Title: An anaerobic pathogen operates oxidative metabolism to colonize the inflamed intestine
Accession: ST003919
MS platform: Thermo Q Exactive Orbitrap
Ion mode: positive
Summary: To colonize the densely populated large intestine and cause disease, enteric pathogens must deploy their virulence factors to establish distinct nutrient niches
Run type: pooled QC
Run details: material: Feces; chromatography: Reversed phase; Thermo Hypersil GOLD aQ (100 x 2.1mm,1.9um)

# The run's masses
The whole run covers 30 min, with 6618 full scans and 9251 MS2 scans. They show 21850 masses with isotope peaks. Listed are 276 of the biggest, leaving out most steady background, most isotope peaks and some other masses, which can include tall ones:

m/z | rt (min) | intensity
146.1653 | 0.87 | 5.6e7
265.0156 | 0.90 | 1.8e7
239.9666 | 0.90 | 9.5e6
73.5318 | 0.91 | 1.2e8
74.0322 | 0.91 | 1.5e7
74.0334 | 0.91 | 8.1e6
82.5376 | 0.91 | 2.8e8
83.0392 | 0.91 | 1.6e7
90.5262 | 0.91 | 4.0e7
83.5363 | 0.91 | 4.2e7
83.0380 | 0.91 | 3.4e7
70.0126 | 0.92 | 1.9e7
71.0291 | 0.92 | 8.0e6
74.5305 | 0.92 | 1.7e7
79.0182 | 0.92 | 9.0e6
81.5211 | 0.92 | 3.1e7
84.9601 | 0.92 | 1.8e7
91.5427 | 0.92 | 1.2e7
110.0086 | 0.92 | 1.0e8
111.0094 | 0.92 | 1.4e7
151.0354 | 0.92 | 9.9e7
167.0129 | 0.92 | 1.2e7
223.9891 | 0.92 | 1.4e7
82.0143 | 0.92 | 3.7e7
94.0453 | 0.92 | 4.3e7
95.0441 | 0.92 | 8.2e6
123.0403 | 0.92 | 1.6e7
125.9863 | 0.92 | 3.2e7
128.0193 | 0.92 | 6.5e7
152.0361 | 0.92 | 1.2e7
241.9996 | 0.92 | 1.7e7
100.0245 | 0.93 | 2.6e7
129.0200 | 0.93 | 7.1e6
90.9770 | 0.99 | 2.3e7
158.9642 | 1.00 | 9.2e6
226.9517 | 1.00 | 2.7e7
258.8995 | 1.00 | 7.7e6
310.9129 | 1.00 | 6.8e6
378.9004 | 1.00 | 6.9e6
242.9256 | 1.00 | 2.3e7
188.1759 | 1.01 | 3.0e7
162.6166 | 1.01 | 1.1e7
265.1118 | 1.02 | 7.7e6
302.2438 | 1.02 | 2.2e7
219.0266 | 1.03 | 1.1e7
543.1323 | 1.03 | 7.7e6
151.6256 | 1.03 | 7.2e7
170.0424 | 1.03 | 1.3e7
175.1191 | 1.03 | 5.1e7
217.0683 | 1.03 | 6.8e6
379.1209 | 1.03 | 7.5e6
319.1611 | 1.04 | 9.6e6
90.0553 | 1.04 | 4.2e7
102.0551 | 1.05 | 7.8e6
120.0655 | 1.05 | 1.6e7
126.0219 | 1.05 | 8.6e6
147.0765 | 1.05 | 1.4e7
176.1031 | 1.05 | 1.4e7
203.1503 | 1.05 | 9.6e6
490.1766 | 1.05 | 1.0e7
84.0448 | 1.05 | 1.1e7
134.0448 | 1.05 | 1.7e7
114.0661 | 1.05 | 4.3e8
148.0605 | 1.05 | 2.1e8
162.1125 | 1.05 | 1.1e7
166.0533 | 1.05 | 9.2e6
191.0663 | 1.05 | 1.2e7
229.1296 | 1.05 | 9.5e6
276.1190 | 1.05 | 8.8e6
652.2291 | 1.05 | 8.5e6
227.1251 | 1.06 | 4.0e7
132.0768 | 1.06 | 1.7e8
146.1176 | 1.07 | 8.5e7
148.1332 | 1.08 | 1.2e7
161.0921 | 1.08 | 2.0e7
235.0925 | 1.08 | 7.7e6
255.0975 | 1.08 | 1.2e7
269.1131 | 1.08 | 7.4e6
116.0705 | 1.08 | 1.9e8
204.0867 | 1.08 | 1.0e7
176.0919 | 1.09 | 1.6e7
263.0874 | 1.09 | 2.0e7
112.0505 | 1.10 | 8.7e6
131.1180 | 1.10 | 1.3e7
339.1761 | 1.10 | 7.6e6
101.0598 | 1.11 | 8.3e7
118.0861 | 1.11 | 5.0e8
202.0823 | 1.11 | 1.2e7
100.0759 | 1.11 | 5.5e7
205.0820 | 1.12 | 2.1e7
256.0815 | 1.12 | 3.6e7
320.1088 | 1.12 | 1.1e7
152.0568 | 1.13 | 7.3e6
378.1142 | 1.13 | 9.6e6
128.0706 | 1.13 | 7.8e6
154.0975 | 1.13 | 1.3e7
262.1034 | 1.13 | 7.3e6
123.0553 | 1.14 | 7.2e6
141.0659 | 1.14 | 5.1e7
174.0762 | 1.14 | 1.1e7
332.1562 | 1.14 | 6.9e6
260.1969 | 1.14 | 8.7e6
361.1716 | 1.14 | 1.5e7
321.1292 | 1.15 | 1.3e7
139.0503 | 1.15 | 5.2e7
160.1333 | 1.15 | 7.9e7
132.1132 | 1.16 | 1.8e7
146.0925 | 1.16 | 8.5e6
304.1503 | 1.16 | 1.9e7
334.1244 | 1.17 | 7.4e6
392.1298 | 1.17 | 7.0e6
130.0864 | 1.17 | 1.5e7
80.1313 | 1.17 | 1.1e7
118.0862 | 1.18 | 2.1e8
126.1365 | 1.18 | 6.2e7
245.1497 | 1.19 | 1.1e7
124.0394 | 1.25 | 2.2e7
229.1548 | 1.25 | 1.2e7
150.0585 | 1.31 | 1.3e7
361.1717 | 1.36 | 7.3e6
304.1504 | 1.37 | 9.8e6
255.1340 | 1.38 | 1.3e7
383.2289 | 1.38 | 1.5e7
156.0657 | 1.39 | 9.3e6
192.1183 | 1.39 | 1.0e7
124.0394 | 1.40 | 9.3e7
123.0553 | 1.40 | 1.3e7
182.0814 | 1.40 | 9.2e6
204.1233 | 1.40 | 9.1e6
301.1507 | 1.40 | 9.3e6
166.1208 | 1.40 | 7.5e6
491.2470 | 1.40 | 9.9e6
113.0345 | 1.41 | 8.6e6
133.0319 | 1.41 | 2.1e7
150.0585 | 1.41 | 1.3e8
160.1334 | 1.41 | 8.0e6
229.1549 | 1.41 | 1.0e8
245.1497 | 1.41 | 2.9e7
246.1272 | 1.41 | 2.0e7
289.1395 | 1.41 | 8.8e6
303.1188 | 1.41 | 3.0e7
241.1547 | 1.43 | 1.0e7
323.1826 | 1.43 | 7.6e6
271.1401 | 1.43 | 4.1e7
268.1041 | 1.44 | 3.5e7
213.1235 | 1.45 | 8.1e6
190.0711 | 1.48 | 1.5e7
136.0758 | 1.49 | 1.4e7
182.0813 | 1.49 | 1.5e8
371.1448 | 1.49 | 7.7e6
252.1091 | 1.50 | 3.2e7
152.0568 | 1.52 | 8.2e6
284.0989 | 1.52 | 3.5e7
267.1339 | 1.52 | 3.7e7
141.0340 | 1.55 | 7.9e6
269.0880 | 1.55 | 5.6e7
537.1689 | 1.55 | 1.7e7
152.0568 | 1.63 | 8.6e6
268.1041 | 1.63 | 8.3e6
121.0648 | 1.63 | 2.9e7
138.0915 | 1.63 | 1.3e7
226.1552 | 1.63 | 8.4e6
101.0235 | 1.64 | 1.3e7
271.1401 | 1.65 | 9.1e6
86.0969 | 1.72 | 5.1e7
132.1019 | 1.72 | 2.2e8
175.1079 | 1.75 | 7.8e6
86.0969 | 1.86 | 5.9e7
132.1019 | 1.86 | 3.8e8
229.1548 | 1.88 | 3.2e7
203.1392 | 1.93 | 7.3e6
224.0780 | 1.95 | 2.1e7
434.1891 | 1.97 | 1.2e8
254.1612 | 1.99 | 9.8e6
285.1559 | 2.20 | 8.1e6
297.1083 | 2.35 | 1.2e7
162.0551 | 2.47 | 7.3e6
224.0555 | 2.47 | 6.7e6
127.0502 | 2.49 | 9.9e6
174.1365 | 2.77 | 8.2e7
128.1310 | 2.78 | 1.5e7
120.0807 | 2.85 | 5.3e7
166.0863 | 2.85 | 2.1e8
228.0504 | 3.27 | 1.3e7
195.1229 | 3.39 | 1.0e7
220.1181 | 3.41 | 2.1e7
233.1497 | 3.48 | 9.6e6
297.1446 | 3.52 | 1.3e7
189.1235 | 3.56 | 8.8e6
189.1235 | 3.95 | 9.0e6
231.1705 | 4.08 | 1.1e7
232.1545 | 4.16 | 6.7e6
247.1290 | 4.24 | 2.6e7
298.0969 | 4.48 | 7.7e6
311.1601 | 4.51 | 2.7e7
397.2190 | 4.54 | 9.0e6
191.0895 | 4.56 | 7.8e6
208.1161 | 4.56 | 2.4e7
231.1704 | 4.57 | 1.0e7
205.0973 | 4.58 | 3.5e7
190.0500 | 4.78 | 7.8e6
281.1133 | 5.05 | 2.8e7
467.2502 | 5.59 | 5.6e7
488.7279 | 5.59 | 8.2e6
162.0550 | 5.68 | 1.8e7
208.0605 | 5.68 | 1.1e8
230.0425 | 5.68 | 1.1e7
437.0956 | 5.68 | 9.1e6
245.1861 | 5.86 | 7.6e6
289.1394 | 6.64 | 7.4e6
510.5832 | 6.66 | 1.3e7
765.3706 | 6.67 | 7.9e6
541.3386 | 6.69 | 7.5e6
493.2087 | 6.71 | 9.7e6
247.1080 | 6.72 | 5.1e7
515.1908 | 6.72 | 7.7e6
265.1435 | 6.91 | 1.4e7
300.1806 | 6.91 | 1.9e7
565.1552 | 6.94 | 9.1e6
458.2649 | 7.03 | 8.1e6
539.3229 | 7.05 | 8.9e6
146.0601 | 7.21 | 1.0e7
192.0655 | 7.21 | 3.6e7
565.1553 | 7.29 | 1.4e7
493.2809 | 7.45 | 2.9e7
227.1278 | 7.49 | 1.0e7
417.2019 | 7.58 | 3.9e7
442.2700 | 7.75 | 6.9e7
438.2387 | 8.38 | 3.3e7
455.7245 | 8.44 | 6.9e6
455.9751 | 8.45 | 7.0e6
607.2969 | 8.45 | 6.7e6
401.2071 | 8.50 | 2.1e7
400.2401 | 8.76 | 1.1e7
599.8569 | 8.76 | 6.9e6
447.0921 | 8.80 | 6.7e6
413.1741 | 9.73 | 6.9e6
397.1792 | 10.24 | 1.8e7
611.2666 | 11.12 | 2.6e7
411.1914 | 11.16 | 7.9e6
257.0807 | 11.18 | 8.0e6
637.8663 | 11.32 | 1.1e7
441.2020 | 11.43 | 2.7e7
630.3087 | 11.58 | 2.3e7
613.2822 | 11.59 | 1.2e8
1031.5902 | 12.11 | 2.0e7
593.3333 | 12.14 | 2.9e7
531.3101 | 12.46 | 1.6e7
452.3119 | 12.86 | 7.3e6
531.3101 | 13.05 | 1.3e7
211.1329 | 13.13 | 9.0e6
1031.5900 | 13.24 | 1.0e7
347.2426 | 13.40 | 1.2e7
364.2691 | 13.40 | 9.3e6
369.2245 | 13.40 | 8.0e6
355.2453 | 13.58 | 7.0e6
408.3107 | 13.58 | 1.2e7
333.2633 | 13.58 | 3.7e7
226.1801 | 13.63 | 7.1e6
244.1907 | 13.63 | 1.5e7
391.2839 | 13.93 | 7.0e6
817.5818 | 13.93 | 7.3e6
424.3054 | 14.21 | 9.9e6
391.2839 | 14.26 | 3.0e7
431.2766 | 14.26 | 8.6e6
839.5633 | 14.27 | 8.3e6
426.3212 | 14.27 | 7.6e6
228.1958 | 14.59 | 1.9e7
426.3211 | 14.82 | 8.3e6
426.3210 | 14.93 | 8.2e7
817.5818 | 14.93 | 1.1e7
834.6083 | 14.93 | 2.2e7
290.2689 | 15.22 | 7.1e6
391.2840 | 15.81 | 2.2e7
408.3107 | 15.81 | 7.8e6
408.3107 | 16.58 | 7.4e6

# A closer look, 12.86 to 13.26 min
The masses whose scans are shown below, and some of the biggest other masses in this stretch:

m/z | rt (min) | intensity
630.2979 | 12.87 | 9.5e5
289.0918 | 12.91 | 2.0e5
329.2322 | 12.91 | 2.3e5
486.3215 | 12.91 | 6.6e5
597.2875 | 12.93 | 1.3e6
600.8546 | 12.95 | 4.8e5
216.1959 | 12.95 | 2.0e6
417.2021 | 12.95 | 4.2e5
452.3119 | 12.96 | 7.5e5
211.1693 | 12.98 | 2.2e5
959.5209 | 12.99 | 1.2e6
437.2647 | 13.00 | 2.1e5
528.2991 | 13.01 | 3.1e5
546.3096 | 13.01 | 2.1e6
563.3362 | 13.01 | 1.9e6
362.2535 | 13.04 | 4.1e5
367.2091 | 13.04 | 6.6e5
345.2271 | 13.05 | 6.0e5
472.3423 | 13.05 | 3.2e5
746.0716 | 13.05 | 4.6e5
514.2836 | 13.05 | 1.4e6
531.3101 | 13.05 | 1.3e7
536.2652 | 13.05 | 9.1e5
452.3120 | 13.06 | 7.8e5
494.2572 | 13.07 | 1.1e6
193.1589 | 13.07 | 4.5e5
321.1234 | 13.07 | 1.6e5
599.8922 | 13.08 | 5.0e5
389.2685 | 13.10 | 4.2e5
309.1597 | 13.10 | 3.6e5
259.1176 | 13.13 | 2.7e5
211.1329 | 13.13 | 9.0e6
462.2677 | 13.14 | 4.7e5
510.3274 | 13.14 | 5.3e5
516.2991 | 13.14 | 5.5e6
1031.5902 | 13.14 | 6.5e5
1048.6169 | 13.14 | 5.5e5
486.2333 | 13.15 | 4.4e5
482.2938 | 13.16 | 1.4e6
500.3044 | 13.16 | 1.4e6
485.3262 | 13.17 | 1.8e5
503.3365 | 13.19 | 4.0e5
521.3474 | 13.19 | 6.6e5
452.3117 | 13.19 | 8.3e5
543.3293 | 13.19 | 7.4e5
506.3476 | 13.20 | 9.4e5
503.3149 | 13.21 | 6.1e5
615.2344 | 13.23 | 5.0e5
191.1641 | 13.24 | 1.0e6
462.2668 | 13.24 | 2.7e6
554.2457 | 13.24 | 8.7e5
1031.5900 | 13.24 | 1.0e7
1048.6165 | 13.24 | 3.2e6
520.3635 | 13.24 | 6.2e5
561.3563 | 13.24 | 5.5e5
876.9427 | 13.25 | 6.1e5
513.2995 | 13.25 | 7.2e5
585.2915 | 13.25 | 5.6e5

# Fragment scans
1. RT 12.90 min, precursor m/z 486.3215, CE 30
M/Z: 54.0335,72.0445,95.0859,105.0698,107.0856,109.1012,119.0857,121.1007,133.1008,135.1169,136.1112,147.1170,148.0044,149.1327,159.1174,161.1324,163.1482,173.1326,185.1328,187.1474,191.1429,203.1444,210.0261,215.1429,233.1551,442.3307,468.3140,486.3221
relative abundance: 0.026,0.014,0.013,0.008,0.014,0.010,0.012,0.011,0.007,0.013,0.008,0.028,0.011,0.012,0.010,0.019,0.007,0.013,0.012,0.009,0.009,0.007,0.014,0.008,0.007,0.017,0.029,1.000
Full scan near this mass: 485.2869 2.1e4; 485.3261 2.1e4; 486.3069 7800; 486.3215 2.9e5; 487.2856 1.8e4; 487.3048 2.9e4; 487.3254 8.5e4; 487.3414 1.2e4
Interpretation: Likely formula C29H43NO5 ([M+H]+, ion C29H44NO5+).
Fragment ions:
- 54.0335: C3H4N+
- 72.0445: C3H6NO+
- 95.0859: C7H11+
- 105.0698: C8H9+
- 107.0856: C8H11+
- 109.1012: C8H13+
- 119.0857: C9H11+
- 121.1007: C9H13+
- 133.1008: C10H13+
- 135.1169: C10H15+
- 136.1112: C9H14N+
- 147.1170: C11H15+
- 149.1327: C11H17+
- 159.1174: C12H15+
- 161.1324: C12H17+
- 163.1482: C12H19+
- 173.1326: C13H17+
- 185.1328: C14H17+
- 187.1474: C14H19+
- 191.1429: C13H19O+
- 215.1429: C15H19O+
- 442.3307: C28H44NO3+ (CO2 lost)
- 486.3221: precursor

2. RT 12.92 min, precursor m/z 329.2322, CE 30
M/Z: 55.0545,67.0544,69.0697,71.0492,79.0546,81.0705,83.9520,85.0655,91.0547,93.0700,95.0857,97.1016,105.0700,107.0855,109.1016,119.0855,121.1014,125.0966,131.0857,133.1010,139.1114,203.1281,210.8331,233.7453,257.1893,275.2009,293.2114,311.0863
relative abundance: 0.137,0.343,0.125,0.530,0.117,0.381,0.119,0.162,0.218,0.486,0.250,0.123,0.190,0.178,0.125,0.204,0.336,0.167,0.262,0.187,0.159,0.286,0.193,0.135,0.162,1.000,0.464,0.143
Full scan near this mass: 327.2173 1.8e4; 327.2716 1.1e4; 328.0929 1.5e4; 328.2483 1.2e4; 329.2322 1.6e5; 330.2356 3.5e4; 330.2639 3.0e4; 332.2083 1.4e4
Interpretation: Ion formula C18H33O5+; adduct and structure open.
Fragment ions:
- 55.0545: C4H7+
- 67.0544: C5H7+
- 69.0697: C5H9+
- 71.0492: C4H7O+
- 79.0546: C6H7+
- 81.0705: C6H9+
- 85.0655: C5H9O+
- 91.0547: C7H7+
- 93.0700: C7H9+
- 95.0857: C7H11+
- 97.1016: C7H13+
- 105.0700: C8H9+
- 107.0855: C8H11+
- 109.1016: C8H13+
- 119.0855: C9H11+
- 121.1014: C9H13+
- 125.0966: C8H13O+
- 131.0857: C10H11+
- 133.1010: C10H13+
- 139.1114: C9H15O+
- 203.1281: C10H19O4+
- 257.1893: C18H25O+
- 275.2009: C18H27O2+ (3 H2O lost)
- 293.2114: C18H29O3+ (2 H2O lost)

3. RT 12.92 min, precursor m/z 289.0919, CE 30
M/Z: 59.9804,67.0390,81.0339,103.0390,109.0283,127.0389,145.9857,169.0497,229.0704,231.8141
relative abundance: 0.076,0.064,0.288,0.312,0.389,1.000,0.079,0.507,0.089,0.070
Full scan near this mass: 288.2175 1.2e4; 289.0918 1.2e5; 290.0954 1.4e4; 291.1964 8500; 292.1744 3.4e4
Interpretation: Ion formula C12H17O8+; adduct and structure open.
Fragment ions:
- 81.0339: C5H5O+
- 103.0390: C4H7O3+
- 109.0283: C6H5O2+
- 127.0389: C6H7O3+
- 169.0497: C8H9O4+
- 229.0704: C10H13O6+ (C2H4O2 lost)

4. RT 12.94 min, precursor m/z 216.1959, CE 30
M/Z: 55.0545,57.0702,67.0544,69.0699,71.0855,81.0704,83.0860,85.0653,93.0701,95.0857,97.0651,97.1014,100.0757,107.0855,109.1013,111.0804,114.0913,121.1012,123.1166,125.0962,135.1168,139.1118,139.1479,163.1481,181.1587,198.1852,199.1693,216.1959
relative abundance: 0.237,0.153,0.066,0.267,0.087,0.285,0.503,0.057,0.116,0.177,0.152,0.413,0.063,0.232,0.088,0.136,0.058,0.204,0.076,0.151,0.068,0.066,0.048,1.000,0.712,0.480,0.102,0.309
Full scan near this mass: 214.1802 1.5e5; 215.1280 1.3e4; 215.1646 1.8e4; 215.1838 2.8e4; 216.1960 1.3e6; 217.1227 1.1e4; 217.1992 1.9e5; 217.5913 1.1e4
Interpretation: Ion formula C12H26NO2+; adduct and structure open.
Fragment ions:
- 55.0545: C4H7+
- 57.0702: C4H9+
- 67.0544: C5H7+
- 69.0699: C5H9+
- 71.0855: C5H11+
- 81.0704: C6H9+
- 83.0860: C6H11+
- 85.0653: C5H9O+
- 93.0701: C7H9+
- 95.0857: C7H11+
- 97.0651: C6H9O+
- 97.1014: C7H13+
- 100.0757: C5H10NO+
- 107.0855: C8H11+
- 109.1013: C8H13+
- 111.0804: C7H11O+
- 114.0913: C6H12NO+
- 121.1012: C9H13+
- 123.1166: C9H15+
- 135.1168: C10H15+
- 139.1118: C9H15O+
- 139.1479: C10H19+ (C2H7NO2 lost)
- 163.1481: C12H19+ (2 H2O + NH3 lost)
- 181.1587: C12H21O+ (H2O + NH3 lost)
- 198.1852: C12H24NO+ (H2O lost)
- 199.1693: C12H23O2+ (NH3 lost)
- 216.1959: precursor

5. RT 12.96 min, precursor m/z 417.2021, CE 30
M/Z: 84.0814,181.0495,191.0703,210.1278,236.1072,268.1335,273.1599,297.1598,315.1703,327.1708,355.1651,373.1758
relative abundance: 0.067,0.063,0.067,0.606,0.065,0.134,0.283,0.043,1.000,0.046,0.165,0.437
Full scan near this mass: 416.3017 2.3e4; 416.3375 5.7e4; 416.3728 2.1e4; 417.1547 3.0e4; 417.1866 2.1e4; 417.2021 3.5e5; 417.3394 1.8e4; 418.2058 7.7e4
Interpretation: Ion formula C22H29N2O6+; adduct and structure open.
Fragment ions:
- 84.0814: C5H10N+
- 181.0495: C9H9O4+
- 191.0703: C11H11O3+
- 210.1278: C15H16N+
- 236.1072: C16H14NO+
- 268.1335: C17H18NO2+
- 273.1599: C16H21N2O2+
- 297.1598: C18H21N2O2+
- 315.1703: C18H23N2O3+
- 327.1708: C19H23N2O3+ (C3H6O3 lost)
- 355.1651: C20H23N2O4+ (C2H6O2 lost)
- 373.1758: C20H25N2O5+ (C2H4O lost)

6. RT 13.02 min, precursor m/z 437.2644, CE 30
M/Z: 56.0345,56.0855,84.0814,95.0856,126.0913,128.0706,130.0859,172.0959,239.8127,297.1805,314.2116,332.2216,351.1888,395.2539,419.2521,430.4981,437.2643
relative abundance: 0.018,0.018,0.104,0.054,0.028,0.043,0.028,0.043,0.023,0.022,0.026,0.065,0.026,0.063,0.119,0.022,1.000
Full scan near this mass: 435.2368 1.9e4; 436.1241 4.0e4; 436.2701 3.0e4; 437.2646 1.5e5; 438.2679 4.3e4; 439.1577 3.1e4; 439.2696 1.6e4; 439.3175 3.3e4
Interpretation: Best ion formula, uncertain: C23H37N2O6+.
Fragment ions:
- 84.0814: C5H10N+
- 95.0856: C7H11+
- 126.0913: C7H12NO+
- 128.0706: C6H10NO2+
- 130.0859: C6H12NO2+
- 297.1805: C15H25N2O4+
- 314.2116: C20H28NO2+
- 332.2216: C20H30NO3+
- 395.2539: C21H35N2O5+ (C2H2O lost)
- 437.2643: precursor

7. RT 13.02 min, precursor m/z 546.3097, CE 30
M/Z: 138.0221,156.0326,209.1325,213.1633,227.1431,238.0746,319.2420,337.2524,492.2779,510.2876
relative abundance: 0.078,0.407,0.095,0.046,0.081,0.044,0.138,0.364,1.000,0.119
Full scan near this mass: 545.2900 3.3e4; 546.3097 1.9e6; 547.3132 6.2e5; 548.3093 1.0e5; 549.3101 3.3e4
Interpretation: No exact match. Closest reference: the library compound, CC(CCC(=O)NC(CS(=O)(=O)O)C(=O)O)C1CCC2C3C(O)CC4CC(O)CCC4(C)C3CC(O)C12C ([M+H]+ 560.2888), shifted by -13.9793 (+H2 -O). Formula C27H47NO8S, [M+H]+. Likely change: a carbonyl reduced to CH2. The formula is firmer than the structure.
Fragment ions:
- 156.0326: C3H10NO4S+
- 209.1325: C16H17+
- 213.1633: C16H21+
- 227.1431: C16H19O+
- 238.0746: C8H16NO5S+
- 319.2420: C24H31+
- 337.2524: C24H33O+
- 492.2779: C27H42NO5S+ (3 H2O lost)
- 510.2876: C27H44NO6S+ (2 H2O lost)

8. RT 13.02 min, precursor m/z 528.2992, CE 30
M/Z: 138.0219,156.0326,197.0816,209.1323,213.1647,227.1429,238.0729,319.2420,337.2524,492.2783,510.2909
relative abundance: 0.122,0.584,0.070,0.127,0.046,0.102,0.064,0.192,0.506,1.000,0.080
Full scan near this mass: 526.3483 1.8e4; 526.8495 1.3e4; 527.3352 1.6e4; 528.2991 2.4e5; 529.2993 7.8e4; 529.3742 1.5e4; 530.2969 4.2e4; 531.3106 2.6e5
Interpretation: Elutes with scan 7, and together they fit one molecule, C27H47NO8S, as [M+H]+ there and [M+H-H2O]+ here. That would make the ion C27H46NO7S+.
Fragment ions:
- 156.0326: C3H10NO4S+
- 209.1323: C16H17+
- 213.1647: C16H21+
- 227.1429: C16H19O+
- 319.2420: C24H31+
- 337.2524: C24H33O+
- 492.2783: C27H42NO5S+ (2 H2O lost)

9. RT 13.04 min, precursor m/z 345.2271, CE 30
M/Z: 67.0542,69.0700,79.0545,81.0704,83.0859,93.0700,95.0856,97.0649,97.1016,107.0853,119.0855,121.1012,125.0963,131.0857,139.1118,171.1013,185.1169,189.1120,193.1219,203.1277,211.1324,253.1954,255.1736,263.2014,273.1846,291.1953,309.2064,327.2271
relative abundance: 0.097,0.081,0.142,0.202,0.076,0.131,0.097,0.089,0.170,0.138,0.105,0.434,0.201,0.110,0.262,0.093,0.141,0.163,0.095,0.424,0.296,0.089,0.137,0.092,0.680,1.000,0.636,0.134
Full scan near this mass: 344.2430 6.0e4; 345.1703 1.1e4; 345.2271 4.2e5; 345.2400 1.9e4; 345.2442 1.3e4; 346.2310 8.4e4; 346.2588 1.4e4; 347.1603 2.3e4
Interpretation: Likely formula C18H32O6 ([M+H]+, ion C18H33O6+).
Fragment ions:
- 67.0542: C5H7+
- 69.0700: C5H9+
- 79.0545: C6H7+
- 81.0704: C6H9+
- 83.0859: C6H11+
- 93.0700: C7H9+
- 95.0856: C7H11+
- 97.0649: C6H9O+
- 97.1016: C7H13+
- 107.0853: C8H11+
- 119.0855: C9H11+
- 121.1012: C9H13+
- 125.0963: C8H13O+
- 131.0857: C10H11+
- 139.1118: C9H15O+
- 171.1013: C9H15O3+
- 185.1169: C10H17O3+
- 189.1120: C9H17O4+
- 203.1277: C10H19O4+
- 211.1324: C12H19O3+
- 255.1736: C18H23O+
- 263.2014: C17H27O2+
- 273.1846: C18H25O2+
- 291.1953: C18H27O3+ (3 H2O lost)
- 309.2064: C18H29O4+ (2 H2O lost)
Structure candidates for C18H32O6 [M+H]+, most likely first:
- delta14-9-PhytoF, CCC(O)C=CC(O)C1CC(O)C(CCCCCCCC(=O)O)O1 (11%)
- FA 18:2+4O, CCC(O)C1CC(O)C(C=CC(O)CCCCCCCC(=O)O)O1 (8%)
- delta10-13-PhytoF, CCC1OC(C(O)C=CC(O)CCCCCCCC(=O)O)CC1O (6%)
- delta14-10-PhytoF, CCC(O)C=CC1OC(C(O)CCCCCCCC(=O)O)CC1O (4%)
- not listed (71%)

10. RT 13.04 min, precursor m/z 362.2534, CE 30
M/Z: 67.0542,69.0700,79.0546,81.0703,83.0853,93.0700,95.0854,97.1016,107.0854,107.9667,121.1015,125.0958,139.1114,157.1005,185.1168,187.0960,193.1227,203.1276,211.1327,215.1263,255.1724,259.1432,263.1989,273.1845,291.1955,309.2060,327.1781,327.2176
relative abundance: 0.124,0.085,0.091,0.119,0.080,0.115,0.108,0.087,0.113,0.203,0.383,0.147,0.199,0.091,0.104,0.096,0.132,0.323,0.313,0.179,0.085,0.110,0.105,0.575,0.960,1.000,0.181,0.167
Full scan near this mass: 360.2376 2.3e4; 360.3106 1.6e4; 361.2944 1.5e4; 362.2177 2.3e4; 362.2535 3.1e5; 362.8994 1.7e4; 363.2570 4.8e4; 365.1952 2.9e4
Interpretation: Comes out with scan 9, and the two masses fit one molecule, C18H32O6, as [M+H]+ there and [M+NH4]+ here. That would make the ion C18H36NO6+.
Fragment ions:
- 67.0542: C5H7+
- 69.0700: C5H9+
- 79.0546: C6H7+
- 81.0703: C6H9+
- 83.0853: C6H11+
- 93.0700: C7H9+
- 95.0854: C7H11+
- 97.1016: C7H13+
- 107.0854: C8H11+
- 121.1015: C9H13+
- 125.0958: C8H13O+
- 139.1114: C9H15O+
- 157.1005: C12H13+
- 185.1168: C10H17O3+
- 187.0960: C9H15O4+
- 193.1227: C12H17O2+
- 203.1276: C10H19O4+
- 273.1845: C18H25O2+
- 291.1955: C18H27O3+
- 309.2060: C18H29O4+ (2 H2O + NH3 lost)
- 327.2176: C18H31O5+ (H2O + NH3 lost)

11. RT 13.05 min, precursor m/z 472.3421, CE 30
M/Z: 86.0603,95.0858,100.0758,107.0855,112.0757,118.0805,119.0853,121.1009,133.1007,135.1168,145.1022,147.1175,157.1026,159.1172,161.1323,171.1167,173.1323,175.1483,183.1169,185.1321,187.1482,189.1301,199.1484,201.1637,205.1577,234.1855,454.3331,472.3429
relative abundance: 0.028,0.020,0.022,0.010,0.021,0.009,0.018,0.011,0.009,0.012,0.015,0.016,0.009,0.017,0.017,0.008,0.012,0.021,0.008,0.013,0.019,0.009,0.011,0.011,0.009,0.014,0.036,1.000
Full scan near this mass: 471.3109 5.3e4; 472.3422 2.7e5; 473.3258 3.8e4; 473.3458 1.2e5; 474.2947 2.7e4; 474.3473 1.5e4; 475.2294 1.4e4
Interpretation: Ion formula C29H46NO4+; adduct and structure open.
Fragment ions:
- 86.0603: C4H8NO+
- 95.0858: C7H11+
- 100.0758: C5H10NO+
- 107.0855: C8H11+
- 112.0757: C6H10NO+
- 119.0853: C9H11+
- 121.1009: C9H13+
- 133.1007: C10H13+
- 135.1168: C10H15+
- 145.1022: C11H13+
- 147.1175: C11H15+
- 159.1172: C12H15+
- 161.1323: C12H17+
- 171.1167: C13H15+
- 173.1323: C13H17+
- 175.1483: C13H19+
- 183.1169: C14H15+
- 185.1321: C14H17+
- 187.1482: C14H19+
- 199.1484: C15H19+
- 201.1637: C15H21+
- 234.1855: C15H24NO+
- 454.3331: C29H44NO3+ (H2O lost)
- 472.3429: precursor

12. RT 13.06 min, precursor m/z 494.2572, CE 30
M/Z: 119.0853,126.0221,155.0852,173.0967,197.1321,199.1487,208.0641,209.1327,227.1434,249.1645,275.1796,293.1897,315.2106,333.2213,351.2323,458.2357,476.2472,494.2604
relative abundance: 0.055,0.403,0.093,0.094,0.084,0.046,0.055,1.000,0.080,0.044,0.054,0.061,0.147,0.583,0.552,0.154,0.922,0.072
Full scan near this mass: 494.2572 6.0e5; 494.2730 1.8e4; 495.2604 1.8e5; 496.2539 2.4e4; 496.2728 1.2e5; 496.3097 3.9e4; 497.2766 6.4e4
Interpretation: Ion formula C26H40NO6S+; adduct and structure open. Class: Steroids and steroid derivatives. May be an in-source fragment.
Fragment ions:
- 119.0853: C9H11+
- 126.0221: C2H8NO3S+
- 155.0852: C12H11+
- 173.0967: C12H13O+
- 197.1321: C15H17+
- 199.1487: C15H19+
- 208.0641: C7H14NO4S+
- 209.1327: C16H17+
- 227.1434: C16H19O+
- 249.1645: C19H21+
- 293.1897: C21H25O+
- 315.2106: C24H27+
- 333.2213: C24H29O+
- 351.2323: C24H31O2+
- 458.2357: C26H36NO4S+ (2 H2O lost)
- 476.2472: C26H38NO5S+ (H2O lost)
- 494.2604: precursor

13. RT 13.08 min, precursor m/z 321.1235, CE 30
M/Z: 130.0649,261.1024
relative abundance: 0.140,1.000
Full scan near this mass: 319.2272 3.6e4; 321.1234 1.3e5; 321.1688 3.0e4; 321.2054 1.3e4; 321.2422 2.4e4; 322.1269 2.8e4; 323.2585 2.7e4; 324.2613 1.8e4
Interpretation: Likely formula C19H16N2O3 ([M+H]+, ion C19H17N2O3+).
Fragment ions:
- 130.0649: C9H8N+
- 261.1024: C17H13N2O+ (C2H4O2 lost)
Structure candidates for C19H16N2O3 [M+H]+, most likely first:
- CC(=O)CC1(O)c2cc(C)ccc2-n2c1nc1ccccc1c2=O (28%)
- not listed (72%)

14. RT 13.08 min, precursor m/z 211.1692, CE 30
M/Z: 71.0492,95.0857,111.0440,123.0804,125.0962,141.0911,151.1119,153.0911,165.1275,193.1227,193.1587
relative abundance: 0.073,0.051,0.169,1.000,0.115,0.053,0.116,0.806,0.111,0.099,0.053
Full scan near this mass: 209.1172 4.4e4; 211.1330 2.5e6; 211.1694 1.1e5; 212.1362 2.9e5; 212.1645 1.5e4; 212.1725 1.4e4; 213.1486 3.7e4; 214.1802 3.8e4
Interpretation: Ion formula C13H23O2+; adduct and structure open.
Fragment ions:
- 71.0492: C4H7O+
- 95.0857: C7H11+
- 111.0440: C6H7O2+
- 123.0804: C8H11O+ (C5H12O lost)
- 125.0962: C8H13O+ (C5H10O lost)
- 141.0911: C8H13O2+ (C5H10 lost)
- 151.1119: C10H15O+ (C3H8O lost)
- 153.0911: C9H13O2+ (C4H10 lost)
- 165.1275: C11H17O+ (C2H6O lost)
- 193.1587: C13H21O+ (H2O lost)

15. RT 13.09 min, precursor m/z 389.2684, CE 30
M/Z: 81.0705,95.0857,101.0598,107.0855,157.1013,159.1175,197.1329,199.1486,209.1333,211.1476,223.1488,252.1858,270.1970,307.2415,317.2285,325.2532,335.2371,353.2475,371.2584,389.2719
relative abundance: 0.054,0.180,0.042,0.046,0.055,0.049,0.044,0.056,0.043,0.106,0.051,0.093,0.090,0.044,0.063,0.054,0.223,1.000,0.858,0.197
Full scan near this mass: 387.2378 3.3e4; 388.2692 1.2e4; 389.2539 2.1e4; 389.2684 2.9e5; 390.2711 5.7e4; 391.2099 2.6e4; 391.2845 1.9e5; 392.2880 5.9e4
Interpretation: Ion formula C24H37O4+; adduct and structure open. May be an in-source fragment.
Fragment ions:
- 81.0705: C6H9+
- 95.0857: C7H11+
- 101.0598: C5H9O2+
- 107.0855: C8H11+
- 157.1013: C12H13+
- 159.1175: C12H15+
- 197.1329: C15H17+
- 199.1486: C15H19+
- 209.1333: C16H17+
- 211.1476: C16H19+
- 307.2415: C23H31+
- 325.2532: C23H33O+ (CH2O2 + H2O lost)
- 335.2371: C24H31O+ (3 H2O lost)
- 353.2475: C24H33O2+ (2 H2O lost)
- 371.2584: C24H35O3+ (H2O lost)
- 389.2719: precursor

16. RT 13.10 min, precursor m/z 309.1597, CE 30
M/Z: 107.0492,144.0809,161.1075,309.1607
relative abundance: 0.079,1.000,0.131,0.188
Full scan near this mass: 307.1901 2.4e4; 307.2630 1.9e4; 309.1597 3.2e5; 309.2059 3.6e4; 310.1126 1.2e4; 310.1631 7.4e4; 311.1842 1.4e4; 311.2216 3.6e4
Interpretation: Best ion formula, uncertain: C19H21N2O2+.
Fragment ions:
- 107.0492: C7H7O+
- 144.0809: C10H10N+
- 161.1075: C10H13N2+
- 309.1607: precursor

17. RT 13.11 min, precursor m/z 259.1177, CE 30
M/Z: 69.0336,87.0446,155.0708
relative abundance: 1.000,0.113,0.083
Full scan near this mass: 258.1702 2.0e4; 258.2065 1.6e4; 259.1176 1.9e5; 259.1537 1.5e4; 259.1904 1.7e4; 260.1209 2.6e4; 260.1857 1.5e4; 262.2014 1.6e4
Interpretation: Best ion formula, uncertain: C12H19O6+.
Fragment ions:
- 69.0336: C4H5O+
- 87.0446: C4H7O2+
- 155.0708: C8H11O3+

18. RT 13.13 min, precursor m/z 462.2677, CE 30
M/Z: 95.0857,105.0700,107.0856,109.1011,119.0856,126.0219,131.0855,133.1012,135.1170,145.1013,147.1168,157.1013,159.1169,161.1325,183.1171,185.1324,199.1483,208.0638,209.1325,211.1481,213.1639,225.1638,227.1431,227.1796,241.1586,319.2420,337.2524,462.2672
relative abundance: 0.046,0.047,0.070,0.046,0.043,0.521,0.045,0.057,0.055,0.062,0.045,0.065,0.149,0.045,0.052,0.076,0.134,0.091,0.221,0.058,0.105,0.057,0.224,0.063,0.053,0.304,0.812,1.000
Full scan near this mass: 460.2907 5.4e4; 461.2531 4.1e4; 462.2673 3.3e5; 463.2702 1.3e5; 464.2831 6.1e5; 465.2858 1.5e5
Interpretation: Best ion formula, uncertain: C26H40NO4S+. May be an in-source fragment.
Fragment ions:
- 95.0857: C7H11+
- 105.0700: C8H9+
- 107.0856: C8H11+
- 109.1011: C8H13+
- 119.0856: C9H11+
- 126.0219: C2H8NO3S+
- 131.0855: C10H11+
- 133.1012: C10H13+
- 135.1170: C10H15+
- 145.1013: C11H13+
- 147.1168: C11H15+
- 157.1013: C12H13+
- 159.1169: C12H15+
- 161.1325: C12H17+
- 183.1171: C14H15+
- 185.1324: C14H17+
- 199.1483: C15H19+
- 208.0638: C7H14NO4S+
- 209.1325: C16H17+
- 211.1481: C16H19+
- 213.1639: C16H21+
- 225.1638: C17H21+
- 227.1431: C16H19O+
- 227.1796: C17H23+
- 241.1586: C17H21O+
- 319.2420: C24H31+
- 337.2524: C24H33O+
- 462.2672: precursor

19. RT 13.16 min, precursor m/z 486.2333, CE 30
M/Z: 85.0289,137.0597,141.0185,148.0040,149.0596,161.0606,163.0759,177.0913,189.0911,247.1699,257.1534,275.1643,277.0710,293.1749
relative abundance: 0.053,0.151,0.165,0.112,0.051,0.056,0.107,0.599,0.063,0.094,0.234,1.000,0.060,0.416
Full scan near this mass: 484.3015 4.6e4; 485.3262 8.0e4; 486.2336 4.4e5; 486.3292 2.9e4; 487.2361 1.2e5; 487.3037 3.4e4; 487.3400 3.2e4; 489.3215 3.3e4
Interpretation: Likely formula C23H32O10 ([M+NH4]+, ion C23H36NO10+).
Fragment ions:
- 85.0289: C4H5O2+
- 137.0597: C8H9O2+
- 141.0185: C6H5O4+
- 149.0596: C9H9O2+
- 161.0606: C10H9O2+
- 163.0759: C10H11O2+
- 177.0913: C11H13O2+
- 189.0911: C12H13O2+
- 247.1699: C16H23O2+
- 257.1534: C17H21O2+
- 275.1643: C17H23O3+
- 293.1749: C17H25O4+

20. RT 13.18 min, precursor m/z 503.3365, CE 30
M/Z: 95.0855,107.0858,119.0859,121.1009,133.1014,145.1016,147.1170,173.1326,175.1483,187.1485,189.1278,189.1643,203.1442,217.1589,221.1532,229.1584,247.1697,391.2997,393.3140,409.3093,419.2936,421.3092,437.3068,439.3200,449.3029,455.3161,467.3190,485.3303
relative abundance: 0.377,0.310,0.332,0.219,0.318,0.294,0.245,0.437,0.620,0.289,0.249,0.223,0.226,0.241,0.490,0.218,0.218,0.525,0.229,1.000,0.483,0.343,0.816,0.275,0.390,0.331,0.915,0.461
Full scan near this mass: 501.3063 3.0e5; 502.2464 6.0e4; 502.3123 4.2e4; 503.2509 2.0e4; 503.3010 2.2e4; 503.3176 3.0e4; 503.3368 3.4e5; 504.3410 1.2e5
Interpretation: Ion formula C30H47O6+; adduct and structure open.
Fragment ions:
- 95.0855: C7H11+
- 107.0858: C8H11+
- 119.0859: C9H11+
- 121.1009: C9H13+
- 133.1014: C10H13+
- 145.1016: C11H13+
- 147.1170: C11H15+
- 173.1326: C13H17+
- 175.1483: C13H19+
- 187.1485: C14H19+
- 189.1278: C13H17O+
- 189.1643: C14H21+
- 217.1589: C15H21O+
- 221.1532: C14H21O2+
- 229.1584: C16H21O+
- 247.1697: C16H23O2+
- 391.2997: C28H39O+
- 409.3093: C28H41O2+ (C2H6O4 lost)
- 419.2936: C29H39O2+
- 421.3092: C29H41O2+
- 437.3068: C29H41O3+
- 439.3200: C29H43O3+ (CH2O2 + H2O lost)
- 455.3161: C29H43O4+ (CH4O2 lost)

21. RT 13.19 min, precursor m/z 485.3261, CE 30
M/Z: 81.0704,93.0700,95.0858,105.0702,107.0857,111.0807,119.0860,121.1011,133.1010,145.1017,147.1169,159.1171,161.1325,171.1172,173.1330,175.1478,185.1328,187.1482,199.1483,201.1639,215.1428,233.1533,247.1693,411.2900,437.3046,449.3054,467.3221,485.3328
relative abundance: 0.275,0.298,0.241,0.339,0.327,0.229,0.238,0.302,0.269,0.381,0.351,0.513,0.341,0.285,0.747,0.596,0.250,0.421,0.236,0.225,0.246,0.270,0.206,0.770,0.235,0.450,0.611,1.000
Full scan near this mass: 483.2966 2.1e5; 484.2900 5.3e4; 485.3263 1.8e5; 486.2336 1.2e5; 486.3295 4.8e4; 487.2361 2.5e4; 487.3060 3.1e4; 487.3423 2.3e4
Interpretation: Precursor loses 2 H2O to 449.3054. Small ions: 173.1330 C13H17+, 171.1172 C13H15+, 161.1325 C12H17+, 159.1171 C12H15+, 147.1169 C11H15+, 145.1017 C11H13+, 133.1010 C10H13+, 121.1011 C9H13+, 119.0860 C9H11+, 111.0807 C7H11O+, 107.0857 C8H11+, 105.0702 C8H9+, 95.0858 C7H11+, 93.0700 C7H9+, 81.0704 C6H9+.

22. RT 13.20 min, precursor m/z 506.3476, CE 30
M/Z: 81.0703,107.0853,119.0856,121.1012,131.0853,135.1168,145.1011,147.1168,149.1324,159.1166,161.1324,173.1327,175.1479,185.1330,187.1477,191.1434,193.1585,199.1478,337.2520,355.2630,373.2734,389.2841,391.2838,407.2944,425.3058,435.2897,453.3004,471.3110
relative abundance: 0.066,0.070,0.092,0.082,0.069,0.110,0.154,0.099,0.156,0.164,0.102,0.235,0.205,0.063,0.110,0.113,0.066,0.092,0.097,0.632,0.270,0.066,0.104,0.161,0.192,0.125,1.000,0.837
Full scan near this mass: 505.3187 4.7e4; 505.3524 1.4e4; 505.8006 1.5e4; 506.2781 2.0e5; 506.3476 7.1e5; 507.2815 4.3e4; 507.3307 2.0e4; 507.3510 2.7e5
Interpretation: Ion formula C29H48NO6+; adduct and structure open.
Fragment ions:
- 81.0703: C6H9+
- 107.0853: C8H11+
- 119.0856: C9H11+
- 121.1012: C9H13+
- 131.0853: C10H11+
- 135.1168: C10H15+
- 145.1011: C11H13+
- 147.1168: C11H15+
- 149.1324: C11H17+
- 159.1166: C12H15+
- 161.1324: C12H17+
- 173.1327: C13H17+
- 175.1479: C13H19+
- 185.1330: C14H17+
- 187.1477: C14H19+
- 191.1434: C13H19O+
- 193.1585: C13H21O+
- 199.1478: C15H19+
- 355.2630: C24H35O2+
- 373.2734: C24H37O3+
- 389.2841: C28H37O+
- 391.2838: C24H39O4+
- 407.2944: C28H39O2+
- 425.3058: C28H41O3+
- 435.2897: C29H39O3+
- 453.3004: C29H41O4+ (2 H2O + NH3 lost)
- 471.3110: C29H43O5+ (H2O + NH3 lost)

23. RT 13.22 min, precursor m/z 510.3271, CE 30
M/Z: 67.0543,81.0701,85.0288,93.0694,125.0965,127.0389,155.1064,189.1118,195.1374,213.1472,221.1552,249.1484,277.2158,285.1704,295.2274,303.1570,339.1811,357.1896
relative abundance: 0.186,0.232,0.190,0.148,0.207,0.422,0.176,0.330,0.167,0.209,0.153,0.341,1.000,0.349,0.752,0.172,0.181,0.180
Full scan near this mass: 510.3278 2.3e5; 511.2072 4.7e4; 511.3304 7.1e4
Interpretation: Best ion formula, uncertain: C24H48NO10+.
Fragment ions:
- 67.0543: C5H7+
- 81.0701: C6H9+
- 85.0288: C4H5O2+
- 93.0694: C7H9+
- 125.0965: C8H13O+
- 127.0389: C6H7O3+
- 155.1064: C9H15O2+
- 189.1118: C9H17O4+
- 195.1374: C12H19O2+
- 249.1484: C15H21O3+
- 277.2158: C18H29O2+

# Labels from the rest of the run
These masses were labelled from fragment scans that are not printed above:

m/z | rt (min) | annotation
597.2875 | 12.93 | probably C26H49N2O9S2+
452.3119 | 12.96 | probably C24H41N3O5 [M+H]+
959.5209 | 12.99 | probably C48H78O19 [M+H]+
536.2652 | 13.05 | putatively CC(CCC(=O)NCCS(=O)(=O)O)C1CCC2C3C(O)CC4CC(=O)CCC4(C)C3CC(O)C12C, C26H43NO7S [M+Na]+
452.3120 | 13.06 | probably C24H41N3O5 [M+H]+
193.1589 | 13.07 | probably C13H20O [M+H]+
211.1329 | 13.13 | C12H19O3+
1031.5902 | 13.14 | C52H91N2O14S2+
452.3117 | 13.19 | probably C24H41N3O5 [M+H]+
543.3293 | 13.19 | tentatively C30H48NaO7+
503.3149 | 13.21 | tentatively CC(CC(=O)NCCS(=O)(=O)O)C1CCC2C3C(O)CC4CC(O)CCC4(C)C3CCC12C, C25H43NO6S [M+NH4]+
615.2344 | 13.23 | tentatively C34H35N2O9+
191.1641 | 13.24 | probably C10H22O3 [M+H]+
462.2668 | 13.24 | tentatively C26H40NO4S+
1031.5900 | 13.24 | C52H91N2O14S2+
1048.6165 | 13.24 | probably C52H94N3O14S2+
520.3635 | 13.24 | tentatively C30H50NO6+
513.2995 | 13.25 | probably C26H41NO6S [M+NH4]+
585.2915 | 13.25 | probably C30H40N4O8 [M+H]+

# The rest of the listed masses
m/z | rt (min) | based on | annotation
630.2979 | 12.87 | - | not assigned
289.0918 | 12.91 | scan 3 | C12H17O8+
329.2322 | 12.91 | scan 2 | C18H33O5+
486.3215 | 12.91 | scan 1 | probably C29H43NO5 [M+H]+
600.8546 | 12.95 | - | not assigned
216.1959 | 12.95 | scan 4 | C12H26NO2+
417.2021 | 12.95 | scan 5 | C22H29N2O6+
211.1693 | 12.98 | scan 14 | C13H23O2+
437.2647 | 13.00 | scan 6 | tentatively C23H37N2O6+
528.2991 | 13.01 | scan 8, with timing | probably [M+H-H2O]+ of the molecule that gives 546.3096 (C27H47NO8S)
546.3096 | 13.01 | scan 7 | probably C27H47NO8S [M+H]+
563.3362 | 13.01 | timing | probably [M+NH4]+ of the molecule that gives 546.3096 (C27H47NO8S)
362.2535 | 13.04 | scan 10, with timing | probably [M+NH4]+ of the molecule that gives 345.2271 (C18H32O6)
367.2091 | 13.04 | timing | probably [M+Na]+ of the molecule that gives 345.2271 (C18H32O6)
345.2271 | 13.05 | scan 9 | probably C18H32O6 [M+H]+
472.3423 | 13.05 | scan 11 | C29H46NO4+
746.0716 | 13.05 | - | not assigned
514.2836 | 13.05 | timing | probably [M+H]+ of the molecule that gives 536.2652 (C26H43NO7S)
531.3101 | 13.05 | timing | probably [M+NH4]+ of the molecule that gives 536.2652 (C26H43NO7S)
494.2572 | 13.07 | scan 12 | C26H40NO6S+
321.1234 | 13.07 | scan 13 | probably C19H16N2O3 [M+H]+
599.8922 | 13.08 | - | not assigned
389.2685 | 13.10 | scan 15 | C24H37O4+
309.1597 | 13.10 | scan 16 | tentatively C19H21N2O2+
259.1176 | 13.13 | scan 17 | tentatively C12H19O6+
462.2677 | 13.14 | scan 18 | tentatively C26H40NO4S+
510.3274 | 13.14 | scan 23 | tentatively C24H48NO10+
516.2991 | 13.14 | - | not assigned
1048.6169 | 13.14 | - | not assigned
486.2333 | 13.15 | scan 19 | probably C23H32O10 [M+NH4]+
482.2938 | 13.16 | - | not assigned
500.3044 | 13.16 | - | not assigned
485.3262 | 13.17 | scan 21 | not assigned
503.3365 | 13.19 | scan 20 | C30H47O6+
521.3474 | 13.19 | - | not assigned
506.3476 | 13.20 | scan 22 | C29H48NO6+
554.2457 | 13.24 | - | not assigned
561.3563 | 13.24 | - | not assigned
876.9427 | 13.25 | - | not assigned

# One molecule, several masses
- At 13.01 min, 3 masses probably come from one molecule, C27H47NO8S: 546.3096 [M+H]+, 563.3362 [M+NH4]+ and 528.2991 [M+H-H2O]+.
- At 13.05 min, 3 masses probably come from one molecule, C18H32O6: 345.2271 [M+H]+, 367.2091 [M+Na]+ and 362.2535 [M+NH4]+.
- At 13.05 min, 3 masses probably come from one molecule, putatively CC(CCC(=O)NCCS(=O)(=O)O)C1CCC2C3C(O)CC4CC(=O)CCC4(C)C3CC(O)C12C (C26H43NO7S): 536.2652 [M+Na]+, 514.2836 [M+H]+ and 531.3101 [M+NH4]+.